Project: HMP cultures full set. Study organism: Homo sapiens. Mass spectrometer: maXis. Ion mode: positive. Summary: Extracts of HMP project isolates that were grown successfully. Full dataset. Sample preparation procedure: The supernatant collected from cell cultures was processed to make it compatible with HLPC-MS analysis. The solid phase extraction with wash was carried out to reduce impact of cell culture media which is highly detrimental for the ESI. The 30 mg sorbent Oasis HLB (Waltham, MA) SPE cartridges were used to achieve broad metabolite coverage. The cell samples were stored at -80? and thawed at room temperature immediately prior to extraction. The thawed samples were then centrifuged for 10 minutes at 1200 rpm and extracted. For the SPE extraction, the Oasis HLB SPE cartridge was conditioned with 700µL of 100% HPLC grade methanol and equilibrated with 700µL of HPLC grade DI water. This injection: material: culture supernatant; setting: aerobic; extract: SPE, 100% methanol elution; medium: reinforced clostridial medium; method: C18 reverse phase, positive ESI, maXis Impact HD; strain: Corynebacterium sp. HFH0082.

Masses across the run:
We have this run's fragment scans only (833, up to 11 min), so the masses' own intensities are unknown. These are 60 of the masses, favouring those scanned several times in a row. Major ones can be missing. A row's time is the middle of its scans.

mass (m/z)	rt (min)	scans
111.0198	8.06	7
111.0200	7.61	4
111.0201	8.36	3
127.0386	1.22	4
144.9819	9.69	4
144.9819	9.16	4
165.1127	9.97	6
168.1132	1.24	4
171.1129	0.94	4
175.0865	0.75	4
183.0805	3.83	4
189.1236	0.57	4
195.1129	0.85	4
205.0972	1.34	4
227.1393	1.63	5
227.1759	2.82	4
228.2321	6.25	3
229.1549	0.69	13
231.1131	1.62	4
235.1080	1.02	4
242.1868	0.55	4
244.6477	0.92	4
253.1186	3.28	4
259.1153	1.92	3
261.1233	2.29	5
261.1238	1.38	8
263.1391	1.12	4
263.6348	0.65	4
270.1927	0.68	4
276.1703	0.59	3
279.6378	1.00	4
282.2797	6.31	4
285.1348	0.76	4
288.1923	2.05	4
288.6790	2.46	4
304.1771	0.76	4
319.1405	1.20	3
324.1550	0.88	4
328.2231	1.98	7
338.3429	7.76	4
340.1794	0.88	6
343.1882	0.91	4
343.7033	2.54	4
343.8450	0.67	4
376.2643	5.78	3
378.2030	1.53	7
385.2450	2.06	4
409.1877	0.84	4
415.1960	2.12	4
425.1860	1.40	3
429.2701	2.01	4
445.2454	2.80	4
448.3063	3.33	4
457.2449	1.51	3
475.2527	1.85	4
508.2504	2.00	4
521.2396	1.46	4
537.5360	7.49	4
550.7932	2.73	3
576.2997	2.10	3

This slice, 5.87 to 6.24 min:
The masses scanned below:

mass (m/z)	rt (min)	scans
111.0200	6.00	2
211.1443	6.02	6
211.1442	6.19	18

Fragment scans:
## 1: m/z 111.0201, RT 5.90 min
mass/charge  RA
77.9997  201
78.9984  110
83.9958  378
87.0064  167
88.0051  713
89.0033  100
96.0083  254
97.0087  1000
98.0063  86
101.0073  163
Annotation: Ion formula probably C2H8O3P+. This scan alone may not settle the call. Much of the strong signal is not assigned to this ion.

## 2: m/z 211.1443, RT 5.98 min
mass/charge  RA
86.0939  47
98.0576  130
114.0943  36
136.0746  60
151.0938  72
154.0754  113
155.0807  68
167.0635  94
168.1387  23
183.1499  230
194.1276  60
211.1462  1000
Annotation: Losses from the precursor: CO to 183.1499, HNCO to 168.1387, C4H8 to 155.0807. Small ions: 168.1387 C10H18NO+. No formula scored well. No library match.

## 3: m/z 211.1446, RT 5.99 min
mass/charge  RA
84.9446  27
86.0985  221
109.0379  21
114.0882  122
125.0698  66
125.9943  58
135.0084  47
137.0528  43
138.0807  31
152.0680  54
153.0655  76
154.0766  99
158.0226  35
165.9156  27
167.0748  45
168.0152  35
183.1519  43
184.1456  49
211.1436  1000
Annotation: Ion formula probably C11H19N2O2+.

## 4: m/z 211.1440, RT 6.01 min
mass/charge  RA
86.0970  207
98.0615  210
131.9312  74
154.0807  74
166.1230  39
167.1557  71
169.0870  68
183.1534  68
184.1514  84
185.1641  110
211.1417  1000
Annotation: Losses from the precursor: CH3NO to 166.1230. Small ions: 166.1230 C10H16NO+, 86.0970 C5H12N+. No formula scored well. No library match.

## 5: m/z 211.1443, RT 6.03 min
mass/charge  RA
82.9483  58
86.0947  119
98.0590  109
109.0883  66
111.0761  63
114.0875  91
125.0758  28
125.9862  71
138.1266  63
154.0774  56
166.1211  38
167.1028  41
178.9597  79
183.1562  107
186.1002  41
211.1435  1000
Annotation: Composition C11H19N2O2+; not identified further.

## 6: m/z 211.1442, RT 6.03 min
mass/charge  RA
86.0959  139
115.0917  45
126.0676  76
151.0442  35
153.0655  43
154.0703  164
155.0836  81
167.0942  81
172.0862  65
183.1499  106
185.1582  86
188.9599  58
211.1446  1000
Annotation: Ion C11H19N2O2+, likely [M+H]+ of C11H18N2O2; structure open.

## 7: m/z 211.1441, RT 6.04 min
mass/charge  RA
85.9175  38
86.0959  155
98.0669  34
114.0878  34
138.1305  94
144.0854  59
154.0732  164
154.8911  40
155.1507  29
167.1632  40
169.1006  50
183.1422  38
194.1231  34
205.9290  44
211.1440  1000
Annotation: [M+H]+ of C11H18N2O2; a weak lead is Cyclo(proline-leucine), CC(C)CC1NC(=O)C2CCCN2C1=O or something close to it.

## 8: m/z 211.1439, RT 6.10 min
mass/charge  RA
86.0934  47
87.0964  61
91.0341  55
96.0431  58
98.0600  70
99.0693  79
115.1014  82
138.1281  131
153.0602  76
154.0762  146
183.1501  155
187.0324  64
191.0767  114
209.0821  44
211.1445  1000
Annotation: [M+H]+ of C11H18N2O2; a weak lead is Cyclo(proline-leucine), CC(C)CC1NC(=O)C2CCCN2C1=O or something close to it.

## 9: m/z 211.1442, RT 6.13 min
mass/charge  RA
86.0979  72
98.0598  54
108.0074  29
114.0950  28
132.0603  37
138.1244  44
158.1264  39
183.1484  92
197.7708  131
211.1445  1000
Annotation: Composition C11H19N2O2+; not identified further.

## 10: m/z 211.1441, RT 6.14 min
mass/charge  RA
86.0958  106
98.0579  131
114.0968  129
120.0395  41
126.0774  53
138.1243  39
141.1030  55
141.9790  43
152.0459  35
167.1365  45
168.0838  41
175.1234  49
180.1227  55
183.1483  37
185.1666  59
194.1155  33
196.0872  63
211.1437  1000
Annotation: Ion C11H19N2O2+, likely [M+H]+ of C11H18N2O2; structure open.

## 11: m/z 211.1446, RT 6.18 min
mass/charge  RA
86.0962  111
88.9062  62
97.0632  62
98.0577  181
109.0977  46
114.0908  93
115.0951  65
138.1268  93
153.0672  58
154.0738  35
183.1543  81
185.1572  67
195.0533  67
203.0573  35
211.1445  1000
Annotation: Composition C11H19N2O2+; not identified further.

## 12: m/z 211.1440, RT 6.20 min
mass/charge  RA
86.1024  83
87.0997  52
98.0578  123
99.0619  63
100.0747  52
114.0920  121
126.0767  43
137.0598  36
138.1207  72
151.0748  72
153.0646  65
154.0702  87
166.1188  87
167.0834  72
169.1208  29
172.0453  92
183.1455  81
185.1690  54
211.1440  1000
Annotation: Composition C11H19N2O2+; not identified further.

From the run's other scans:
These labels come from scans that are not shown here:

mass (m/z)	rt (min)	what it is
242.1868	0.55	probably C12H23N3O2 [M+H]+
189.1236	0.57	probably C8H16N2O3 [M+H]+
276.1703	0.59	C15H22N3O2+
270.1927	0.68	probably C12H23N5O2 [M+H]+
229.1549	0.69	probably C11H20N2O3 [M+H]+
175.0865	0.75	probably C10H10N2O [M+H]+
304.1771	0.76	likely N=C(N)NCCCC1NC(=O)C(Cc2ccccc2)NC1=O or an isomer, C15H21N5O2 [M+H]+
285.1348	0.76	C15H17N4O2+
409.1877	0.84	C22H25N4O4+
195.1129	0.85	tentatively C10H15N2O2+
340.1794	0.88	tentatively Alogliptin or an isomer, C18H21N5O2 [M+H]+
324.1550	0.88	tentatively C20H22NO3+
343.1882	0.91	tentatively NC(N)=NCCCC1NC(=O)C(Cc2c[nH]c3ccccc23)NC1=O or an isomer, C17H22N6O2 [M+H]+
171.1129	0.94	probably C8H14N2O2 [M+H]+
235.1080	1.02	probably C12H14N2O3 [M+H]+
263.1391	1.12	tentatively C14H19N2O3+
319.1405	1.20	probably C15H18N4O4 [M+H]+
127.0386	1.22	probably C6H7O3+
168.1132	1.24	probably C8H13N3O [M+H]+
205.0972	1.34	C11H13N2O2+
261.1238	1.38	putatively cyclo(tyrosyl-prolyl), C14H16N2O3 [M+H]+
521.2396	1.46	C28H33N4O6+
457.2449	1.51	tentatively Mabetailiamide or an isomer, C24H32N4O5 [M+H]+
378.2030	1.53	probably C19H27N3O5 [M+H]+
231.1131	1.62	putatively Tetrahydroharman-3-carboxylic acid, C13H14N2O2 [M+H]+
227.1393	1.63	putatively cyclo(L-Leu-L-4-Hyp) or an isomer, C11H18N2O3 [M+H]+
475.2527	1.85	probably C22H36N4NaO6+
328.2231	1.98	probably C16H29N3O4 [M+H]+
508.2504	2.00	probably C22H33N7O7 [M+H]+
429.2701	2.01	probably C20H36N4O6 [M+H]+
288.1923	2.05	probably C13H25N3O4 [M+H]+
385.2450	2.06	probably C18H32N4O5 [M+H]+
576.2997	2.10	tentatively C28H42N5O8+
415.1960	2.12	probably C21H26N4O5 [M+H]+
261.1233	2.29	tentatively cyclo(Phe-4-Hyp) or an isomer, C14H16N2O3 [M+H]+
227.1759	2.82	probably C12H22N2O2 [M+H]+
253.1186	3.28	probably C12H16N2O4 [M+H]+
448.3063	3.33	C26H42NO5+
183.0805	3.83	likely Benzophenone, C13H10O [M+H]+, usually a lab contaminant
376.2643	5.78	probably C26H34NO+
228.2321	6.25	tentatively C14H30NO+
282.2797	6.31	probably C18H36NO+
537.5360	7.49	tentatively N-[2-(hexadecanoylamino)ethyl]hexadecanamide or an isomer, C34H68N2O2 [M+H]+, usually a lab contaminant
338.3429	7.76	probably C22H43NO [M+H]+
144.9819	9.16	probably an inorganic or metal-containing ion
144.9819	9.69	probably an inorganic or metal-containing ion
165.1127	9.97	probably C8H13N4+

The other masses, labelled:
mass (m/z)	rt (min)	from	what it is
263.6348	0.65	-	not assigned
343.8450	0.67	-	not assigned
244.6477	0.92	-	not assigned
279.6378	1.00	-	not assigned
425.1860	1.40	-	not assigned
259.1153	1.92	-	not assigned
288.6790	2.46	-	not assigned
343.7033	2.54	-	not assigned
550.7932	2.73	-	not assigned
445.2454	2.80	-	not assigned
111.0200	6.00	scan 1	tentatively C2H8O3P+ (the spectrum may be mixed)
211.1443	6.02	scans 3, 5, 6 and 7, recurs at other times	tentatively Cyclo(proline-leucine) or an isomer, C11H18N2O2 [M+H]+ (perhaps background, or a peak's tail)
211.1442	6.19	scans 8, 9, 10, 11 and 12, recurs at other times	tentatively Cyclo(proline-leucine) or an isomer, C11H18N2O2 [M+H]+ (perhaps background, or a peak's tail)
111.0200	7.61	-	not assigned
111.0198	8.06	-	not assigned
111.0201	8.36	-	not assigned